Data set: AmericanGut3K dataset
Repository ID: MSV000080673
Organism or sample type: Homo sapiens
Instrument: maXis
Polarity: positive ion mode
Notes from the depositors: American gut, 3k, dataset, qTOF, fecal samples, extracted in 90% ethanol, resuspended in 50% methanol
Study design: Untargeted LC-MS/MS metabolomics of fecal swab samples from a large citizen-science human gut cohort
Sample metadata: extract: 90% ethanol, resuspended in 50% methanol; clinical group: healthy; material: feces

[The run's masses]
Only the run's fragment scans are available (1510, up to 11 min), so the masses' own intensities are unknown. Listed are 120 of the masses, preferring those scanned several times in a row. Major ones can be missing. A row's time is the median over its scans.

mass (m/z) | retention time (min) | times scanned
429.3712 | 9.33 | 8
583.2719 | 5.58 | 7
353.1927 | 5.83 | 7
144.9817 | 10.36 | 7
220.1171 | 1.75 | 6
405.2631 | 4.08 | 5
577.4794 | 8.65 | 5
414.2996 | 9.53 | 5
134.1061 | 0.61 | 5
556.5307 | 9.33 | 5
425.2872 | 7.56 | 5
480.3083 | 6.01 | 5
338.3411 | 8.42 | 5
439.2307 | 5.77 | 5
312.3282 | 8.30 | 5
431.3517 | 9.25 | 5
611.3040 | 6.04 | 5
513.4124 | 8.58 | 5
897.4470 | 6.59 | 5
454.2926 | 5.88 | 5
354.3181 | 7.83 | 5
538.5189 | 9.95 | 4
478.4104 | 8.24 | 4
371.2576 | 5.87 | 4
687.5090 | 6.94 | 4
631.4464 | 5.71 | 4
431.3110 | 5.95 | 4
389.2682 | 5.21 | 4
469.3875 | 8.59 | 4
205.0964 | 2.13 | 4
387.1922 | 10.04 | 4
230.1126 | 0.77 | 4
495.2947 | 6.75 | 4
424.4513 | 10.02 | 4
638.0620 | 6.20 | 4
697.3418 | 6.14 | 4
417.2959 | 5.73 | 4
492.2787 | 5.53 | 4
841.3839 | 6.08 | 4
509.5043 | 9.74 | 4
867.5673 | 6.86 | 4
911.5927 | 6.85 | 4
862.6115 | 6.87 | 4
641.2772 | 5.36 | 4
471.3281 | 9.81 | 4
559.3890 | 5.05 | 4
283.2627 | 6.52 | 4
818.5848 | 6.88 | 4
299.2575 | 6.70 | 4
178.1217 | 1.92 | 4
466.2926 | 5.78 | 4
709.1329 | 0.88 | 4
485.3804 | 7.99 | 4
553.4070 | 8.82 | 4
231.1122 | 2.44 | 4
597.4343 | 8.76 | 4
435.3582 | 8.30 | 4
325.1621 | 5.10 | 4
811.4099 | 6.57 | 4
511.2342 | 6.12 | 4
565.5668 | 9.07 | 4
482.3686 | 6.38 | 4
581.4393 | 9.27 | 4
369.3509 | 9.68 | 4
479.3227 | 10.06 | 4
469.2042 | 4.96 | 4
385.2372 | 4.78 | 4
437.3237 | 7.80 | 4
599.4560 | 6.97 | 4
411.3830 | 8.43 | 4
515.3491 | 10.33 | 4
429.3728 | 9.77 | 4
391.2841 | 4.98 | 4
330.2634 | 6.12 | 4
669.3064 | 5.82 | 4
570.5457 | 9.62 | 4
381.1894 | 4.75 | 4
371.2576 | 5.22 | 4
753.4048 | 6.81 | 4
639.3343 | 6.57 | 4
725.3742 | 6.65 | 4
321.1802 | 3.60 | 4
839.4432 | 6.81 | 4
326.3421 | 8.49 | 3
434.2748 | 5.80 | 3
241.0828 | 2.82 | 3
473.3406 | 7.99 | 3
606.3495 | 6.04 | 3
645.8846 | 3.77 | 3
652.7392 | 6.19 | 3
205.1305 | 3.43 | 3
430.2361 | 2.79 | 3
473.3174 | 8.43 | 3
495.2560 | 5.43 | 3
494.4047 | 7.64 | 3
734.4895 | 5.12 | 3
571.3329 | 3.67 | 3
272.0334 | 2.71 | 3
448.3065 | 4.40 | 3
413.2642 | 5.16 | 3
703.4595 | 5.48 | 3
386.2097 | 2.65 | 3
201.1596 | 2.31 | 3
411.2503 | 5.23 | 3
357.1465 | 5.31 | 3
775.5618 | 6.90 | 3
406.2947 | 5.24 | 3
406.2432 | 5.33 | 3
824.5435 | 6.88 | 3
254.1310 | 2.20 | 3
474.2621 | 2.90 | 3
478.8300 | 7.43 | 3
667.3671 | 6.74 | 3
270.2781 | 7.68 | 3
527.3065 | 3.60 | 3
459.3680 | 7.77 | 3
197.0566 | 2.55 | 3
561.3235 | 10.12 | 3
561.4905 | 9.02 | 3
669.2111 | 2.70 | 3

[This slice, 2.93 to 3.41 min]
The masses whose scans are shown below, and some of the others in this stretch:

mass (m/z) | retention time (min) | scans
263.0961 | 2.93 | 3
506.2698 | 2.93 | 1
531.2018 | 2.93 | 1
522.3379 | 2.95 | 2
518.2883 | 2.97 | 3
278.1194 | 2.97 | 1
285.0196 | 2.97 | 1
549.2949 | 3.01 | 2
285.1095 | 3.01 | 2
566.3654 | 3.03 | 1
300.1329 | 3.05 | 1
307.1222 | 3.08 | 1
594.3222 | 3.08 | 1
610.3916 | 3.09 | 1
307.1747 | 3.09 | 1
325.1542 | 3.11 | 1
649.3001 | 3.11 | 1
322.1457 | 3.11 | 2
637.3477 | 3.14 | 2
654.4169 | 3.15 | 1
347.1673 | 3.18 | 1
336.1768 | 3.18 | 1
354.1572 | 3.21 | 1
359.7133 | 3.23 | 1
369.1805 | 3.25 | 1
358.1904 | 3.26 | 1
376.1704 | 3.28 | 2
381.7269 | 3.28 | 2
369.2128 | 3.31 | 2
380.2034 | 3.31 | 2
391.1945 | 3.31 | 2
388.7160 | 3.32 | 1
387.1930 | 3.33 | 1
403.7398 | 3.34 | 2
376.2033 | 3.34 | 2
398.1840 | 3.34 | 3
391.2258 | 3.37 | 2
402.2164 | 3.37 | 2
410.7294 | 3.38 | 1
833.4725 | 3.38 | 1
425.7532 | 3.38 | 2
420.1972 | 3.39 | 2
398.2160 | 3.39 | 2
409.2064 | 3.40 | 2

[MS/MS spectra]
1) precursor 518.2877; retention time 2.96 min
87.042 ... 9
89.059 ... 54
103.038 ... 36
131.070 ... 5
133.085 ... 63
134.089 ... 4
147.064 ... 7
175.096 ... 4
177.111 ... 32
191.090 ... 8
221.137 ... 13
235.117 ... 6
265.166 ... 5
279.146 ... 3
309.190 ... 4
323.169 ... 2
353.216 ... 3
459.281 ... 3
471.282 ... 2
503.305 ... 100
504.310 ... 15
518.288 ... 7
Small ions: 103.038 C4H7O3+, 89.059 C4H9O2+. Commonly read as 89.059 (polyethylene glycol unit), though other structures fit.

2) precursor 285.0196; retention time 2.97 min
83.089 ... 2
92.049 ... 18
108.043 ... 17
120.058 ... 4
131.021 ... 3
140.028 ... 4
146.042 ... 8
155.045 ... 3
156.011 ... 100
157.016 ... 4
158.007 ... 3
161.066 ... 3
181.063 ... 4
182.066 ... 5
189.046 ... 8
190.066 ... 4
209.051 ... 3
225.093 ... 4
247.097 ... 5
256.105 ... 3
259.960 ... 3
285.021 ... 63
[M+H]+ of C10H9ClN4O2S; probably Sulfachloropyridazine, Nc1ccc(S(=O)(=O)Nc2ccc(Cl)nn2)cc1 or a near isomer. This scan alone may not settle the call.
Peaks:
- 92.049 = C6H6N+
- 108.043 = C4H4N4+•
- 156.011 = C6H6NO2S+
- 285.021 = C10H10ClN4O2S+ (precursor)

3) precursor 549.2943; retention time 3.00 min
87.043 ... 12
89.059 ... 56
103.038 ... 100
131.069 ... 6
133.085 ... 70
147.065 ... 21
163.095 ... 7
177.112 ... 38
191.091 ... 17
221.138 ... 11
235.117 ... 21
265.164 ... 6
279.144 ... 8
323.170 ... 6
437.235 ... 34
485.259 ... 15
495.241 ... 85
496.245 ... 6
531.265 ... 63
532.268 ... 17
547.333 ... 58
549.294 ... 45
Small ions: 103.038 C4H7O3+, 89.059 C4H9O2+, 87.043 C4H7O2+. Commonly read as 89.059 (polyethylene glycol unit), though other structures fit.

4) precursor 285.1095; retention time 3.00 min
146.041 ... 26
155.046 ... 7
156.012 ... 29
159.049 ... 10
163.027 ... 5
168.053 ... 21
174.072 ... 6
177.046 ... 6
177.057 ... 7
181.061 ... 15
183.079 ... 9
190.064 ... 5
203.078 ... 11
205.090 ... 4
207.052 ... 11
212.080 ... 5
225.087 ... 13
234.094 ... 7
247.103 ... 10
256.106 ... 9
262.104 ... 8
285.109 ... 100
Ion formula probably C15H18NaO4+. This scan alone may not settle the call.

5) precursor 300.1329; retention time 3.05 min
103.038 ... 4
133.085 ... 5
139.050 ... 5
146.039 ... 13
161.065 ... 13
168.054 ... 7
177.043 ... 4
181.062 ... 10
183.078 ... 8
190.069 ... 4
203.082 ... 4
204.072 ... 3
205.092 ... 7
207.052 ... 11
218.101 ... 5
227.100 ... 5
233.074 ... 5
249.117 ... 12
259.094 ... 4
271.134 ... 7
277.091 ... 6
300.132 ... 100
Ion formula probably C16H18N3O3+. This scan alone may not settle the call.

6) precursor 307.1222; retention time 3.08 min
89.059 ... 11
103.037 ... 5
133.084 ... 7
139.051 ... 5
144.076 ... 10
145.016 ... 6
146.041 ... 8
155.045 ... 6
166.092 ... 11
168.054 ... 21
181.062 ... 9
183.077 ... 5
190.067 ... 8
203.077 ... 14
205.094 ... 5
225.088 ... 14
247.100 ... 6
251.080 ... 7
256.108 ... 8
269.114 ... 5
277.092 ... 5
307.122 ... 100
Mass differences fit C2H4O2 to 247.100. Small ions: 144.076 C5H10N3O2+, 89.059 C4H9O2+. Commonly read as 89.059 (polyethylene glycol unit), though other structures fit.

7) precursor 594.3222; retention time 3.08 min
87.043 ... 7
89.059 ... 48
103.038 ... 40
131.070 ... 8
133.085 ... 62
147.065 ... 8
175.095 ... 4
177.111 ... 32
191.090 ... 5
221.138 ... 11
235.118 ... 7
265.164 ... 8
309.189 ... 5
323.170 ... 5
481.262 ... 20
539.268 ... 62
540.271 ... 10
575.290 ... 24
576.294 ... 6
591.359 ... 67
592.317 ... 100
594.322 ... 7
Small ions: 103.038 C4H7O3+, 89.059 C4H9O2+. Commonly read as 89.059 (polyethylene glycol unit), though other structures fit.

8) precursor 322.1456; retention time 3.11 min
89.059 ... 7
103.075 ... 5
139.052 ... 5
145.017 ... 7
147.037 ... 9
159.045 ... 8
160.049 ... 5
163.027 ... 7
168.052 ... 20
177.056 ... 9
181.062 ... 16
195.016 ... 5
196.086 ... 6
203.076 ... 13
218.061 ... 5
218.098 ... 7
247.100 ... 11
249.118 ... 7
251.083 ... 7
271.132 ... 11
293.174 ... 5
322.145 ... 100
Small ions: 89.059 C4H9O2+. Commonly read as 89.059 (polyethylene glycol unit), though other structures fit.

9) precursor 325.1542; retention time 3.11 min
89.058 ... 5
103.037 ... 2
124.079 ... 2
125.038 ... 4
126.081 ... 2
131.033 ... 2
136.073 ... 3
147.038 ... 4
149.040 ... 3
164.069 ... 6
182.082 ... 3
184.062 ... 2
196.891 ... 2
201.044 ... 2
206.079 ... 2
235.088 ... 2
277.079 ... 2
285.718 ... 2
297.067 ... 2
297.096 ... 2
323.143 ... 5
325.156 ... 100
Ion formula probably C19H21N2O3+. This scan alone may not settle the call.

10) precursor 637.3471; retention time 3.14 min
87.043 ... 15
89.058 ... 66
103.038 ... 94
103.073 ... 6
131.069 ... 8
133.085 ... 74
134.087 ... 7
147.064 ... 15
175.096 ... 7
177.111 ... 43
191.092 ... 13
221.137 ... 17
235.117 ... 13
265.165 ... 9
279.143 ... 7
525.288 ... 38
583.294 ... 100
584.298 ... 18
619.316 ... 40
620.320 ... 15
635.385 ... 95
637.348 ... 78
Small ions: 103.038 C4H7O3+, 89.058 C4H9O2+, 87.043 C4H7O2+. Commonly read as 89.058 (polyethylene glycol unit), though other structures fit.

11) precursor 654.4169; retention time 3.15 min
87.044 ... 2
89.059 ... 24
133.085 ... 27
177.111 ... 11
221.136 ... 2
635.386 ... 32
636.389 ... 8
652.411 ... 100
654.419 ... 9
[M+NH4]+ of C28H58O15; best candidate, uncertain: HO-PEG14-OH, OCCOCCOCCOCCOCCOCCOCCOCCOCCOCCOCCOCCOCCOCCO. The selected precursor is its M+2 isotope peak.

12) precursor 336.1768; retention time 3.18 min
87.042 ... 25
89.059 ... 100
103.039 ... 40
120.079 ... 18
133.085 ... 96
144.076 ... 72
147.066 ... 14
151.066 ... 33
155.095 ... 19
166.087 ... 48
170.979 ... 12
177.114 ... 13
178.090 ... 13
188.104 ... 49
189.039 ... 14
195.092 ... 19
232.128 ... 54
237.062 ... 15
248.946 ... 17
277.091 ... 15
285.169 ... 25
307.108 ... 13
Ranked ion formulas (unconfirmed): C13H26N3O7+, score 0.11. Small ions: 103.039 C4H7O3+, 89.059 C4H9O2+. Commonly read as 89.059 (polyethylene glycol unit), though other structures fit.

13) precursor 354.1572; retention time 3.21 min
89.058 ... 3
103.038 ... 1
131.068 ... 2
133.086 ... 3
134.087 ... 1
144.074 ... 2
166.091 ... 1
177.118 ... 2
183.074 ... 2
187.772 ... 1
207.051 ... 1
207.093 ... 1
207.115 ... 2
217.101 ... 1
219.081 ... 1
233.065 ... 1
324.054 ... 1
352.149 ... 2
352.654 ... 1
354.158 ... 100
Small ions: 133.086 C6H13O3+, 103.038 C4H7O3+. Commonly read as 133.086 (polyethylene glycol unit), though other structures fit.

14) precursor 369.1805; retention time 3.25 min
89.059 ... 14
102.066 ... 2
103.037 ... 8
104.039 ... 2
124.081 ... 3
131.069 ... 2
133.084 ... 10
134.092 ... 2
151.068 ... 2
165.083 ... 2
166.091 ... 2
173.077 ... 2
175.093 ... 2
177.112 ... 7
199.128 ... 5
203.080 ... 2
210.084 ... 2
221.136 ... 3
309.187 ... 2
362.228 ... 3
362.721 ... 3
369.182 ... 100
The ion is C21H25N2O4+. This scan alone may not settle the call.

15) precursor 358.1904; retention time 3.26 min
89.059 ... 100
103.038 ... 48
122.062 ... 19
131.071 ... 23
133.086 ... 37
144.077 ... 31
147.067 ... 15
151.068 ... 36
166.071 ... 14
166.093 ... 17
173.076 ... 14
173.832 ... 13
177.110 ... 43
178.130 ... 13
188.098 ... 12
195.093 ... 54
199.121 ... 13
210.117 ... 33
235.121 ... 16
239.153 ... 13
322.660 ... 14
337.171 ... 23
Probably not a sample metabolite as such: magnesium adduct ion, MgC10H30N4O8+.

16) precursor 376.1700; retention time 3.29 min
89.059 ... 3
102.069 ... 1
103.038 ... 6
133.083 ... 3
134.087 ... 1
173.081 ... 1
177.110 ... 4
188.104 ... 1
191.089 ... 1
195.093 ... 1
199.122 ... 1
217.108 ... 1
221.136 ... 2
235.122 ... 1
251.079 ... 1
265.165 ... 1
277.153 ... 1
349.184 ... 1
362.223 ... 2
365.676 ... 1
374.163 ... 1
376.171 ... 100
Small ions: 103.038 C4H7O3+, 89.059 C4H9O2+. Commonly read as 89.059 (polyethylene glycol unit), though other structures fit.

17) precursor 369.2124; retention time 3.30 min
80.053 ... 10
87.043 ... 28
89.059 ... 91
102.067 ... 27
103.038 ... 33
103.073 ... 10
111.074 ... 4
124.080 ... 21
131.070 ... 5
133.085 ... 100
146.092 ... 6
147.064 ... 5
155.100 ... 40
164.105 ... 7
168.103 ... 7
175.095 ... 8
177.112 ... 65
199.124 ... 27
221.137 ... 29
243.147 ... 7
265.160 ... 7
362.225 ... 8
Probably not a sample metabolite as such: magnesium adduct ion, MgC15H36NO5Cl+.

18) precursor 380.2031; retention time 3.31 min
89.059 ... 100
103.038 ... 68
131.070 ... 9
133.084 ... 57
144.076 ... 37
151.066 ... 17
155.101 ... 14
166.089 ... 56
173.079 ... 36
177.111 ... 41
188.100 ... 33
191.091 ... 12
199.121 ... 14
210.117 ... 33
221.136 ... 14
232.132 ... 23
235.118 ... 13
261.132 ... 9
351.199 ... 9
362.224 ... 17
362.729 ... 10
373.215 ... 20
Probably not a sample metabolite as such: magnesium adduct ion, MgC17H30N3O5+.

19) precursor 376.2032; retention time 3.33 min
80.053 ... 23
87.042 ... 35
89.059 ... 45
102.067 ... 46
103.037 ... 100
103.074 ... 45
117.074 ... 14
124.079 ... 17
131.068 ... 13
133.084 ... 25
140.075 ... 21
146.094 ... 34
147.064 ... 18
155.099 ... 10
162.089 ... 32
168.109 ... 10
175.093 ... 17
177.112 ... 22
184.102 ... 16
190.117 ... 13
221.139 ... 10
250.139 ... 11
Probably not a sample metabolite as such: magnesium adduct ion, MgC13H33N2O7Na+.

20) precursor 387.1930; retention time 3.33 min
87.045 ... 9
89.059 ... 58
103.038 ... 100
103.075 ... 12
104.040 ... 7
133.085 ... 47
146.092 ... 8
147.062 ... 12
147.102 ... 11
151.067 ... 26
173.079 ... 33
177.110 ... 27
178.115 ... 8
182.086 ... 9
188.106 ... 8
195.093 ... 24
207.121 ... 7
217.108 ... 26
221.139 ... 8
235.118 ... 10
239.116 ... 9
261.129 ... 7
Probably not a sample metabolite as such: magnesium adduct ion, MgC17H33NO5S+.

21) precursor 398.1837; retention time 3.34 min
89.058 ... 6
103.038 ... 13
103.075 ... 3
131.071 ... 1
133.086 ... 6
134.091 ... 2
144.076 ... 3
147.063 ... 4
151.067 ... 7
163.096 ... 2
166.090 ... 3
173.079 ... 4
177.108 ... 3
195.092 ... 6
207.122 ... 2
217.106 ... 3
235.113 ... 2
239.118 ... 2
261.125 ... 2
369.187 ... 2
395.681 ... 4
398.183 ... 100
Probably not a sample metabolite as such: magnesium adduct ion, MgC18H32NO5S+.

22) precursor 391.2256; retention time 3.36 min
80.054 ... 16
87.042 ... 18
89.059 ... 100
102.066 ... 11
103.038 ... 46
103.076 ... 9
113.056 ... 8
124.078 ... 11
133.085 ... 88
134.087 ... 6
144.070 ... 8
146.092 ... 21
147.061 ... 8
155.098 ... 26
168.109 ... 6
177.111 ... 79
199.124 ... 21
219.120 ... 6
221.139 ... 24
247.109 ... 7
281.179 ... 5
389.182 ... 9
Probably not a sample metabolite as such: magnesium adduct ion, MgC14H36N2O7Na+.

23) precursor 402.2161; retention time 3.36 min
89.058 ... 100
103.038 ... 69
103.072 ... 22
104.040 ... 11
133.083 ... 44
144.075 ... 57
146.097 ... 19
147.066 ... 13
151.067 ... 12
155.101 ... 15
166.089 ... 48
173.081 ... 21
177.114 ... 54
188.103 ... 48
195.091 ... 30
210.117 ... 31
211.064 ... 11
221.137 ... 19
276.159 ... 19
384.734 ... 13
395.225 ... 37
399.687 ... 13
Probably not a sample metabolite as such: magnesium adduct ion, MgC12H34N4O9+.

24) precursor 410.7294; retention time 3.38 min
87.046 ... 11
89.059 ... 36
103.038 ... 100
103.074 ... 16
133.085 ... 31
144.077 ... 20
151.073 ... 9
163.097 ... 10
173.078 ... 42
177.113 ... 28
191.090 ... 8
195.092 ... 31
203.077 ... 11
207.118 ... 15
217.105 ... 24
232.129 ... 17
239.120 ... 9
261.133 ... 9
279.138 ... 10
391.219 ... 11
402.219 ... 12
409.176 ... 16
Small ions: 103.038 C4H7O3+, 89.059 C4H9O2+. Commonly read as 89.059 (polyethylene glycol unit), though other structures fit.

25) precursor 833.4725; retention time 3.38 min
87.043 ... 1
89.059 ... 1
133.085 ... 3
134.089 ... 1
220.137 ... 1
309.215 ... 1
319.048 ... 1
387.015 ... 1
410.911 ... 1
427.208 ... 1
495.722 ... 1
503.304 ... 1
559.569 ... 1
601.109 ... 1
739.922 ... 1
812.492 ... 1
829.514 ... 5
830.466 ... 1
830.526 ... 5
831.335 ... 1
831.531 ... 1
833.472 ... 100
Ion formula probably C36H74NaO19+. Another ion of the same compound would help confirm this.

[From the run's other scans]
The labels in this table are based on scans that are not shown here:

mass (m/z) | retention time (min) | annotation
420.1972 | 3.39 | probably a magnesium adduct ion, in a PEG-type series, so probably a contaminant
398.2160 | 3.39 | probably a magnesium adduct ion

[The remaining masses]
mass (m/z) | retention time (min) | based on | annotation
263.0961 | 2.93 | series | probably an ethoxylated polymer, in a series with steps of C2H4O
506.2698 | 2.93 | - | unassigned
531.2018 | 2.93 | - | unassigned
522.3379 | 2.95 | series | probably an ethoxylated polymer, in a series with steps of C2H4O
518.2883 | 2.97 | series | probably an ethoxylated polymer, in a series with steps of C2H4O
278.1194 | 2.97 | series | probably an ethoxylated polymer, in a series with steps of C2H4O
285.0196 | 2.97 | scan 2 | likely Sulfachloropyridazine or an isomer, C10H9ClN4O2S [M+H]+, often an added standard
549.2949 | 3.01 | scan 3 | unassigned
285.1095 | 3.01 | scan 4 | tentatively C15H18NaO4+, in a PEG-type series, so probably a contaminant
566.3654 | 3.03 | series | probably an ethoxylated polymer, in a series with steps of C2H4O
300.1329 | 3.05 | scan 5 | tentatively C16H18N3O3+
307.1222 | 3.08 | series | probably an ethoxylated polymer, in a series with steps of C2H4O
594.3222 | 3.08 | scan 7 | unassigned
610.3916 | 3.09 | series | probably an ethoxylated polymer, in a series with steps of C2H4O
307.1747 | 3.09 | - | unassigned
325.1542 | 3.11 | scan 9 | tentatively C19H21N2O3+
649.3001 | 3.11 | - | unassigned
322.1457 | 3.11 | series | probably an ethoxylated polymer, in a series with steps of C2H4O
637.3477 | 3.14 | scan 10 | unassigned
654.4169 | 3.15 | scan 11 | perhaps an isotope peak of C28H62NO15+, in a PEG-type series, so probably a contaminant
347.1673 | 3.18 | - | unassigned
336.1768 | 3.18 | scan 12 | unassigned
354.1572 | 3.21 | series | probably an ethoxylated polymer, in a series with steps of C2H4O
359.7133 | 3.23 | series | probably an ethoxylated polymer, in a series with steps of C2H4O
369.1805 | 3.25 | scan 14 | probably C21H25N2O4+
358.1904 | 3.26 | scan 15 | probably a magnesium adduct ion
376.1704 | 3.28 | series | probably an ethoxylated polymer, in a series with steps of C2H4O
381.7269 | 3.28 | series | probably an ethoxylated polymer, in a series with steps of C2H4O
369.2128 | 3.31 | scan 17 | probably a magnesium adduct ion
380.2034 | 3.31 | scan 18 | probably a magnesium adduct ion
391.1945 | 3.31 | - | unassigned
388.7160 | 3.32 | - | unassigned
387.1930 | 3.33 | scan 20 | probably a magnesium adduct ion
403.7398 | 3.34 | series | probably an ethoxylated polymer, in a series with steps of C2H4O
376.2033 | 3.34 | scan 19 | probably a magnesium adduct ion
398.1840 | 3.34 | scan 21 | probably a magnesium adduct ion, in a PEG-type series, so probably a contaminant
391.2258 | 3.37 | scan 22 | probably a magnesium adduct ion
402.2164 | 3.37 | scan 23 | probably a magnesium adduct ion
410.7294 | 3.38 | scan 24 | unassigned
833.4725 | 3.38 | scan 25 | tentatively C36H74NaO19+
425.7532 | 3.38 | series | probably an ethoxylated polymer, in a series with steps of C2H4O
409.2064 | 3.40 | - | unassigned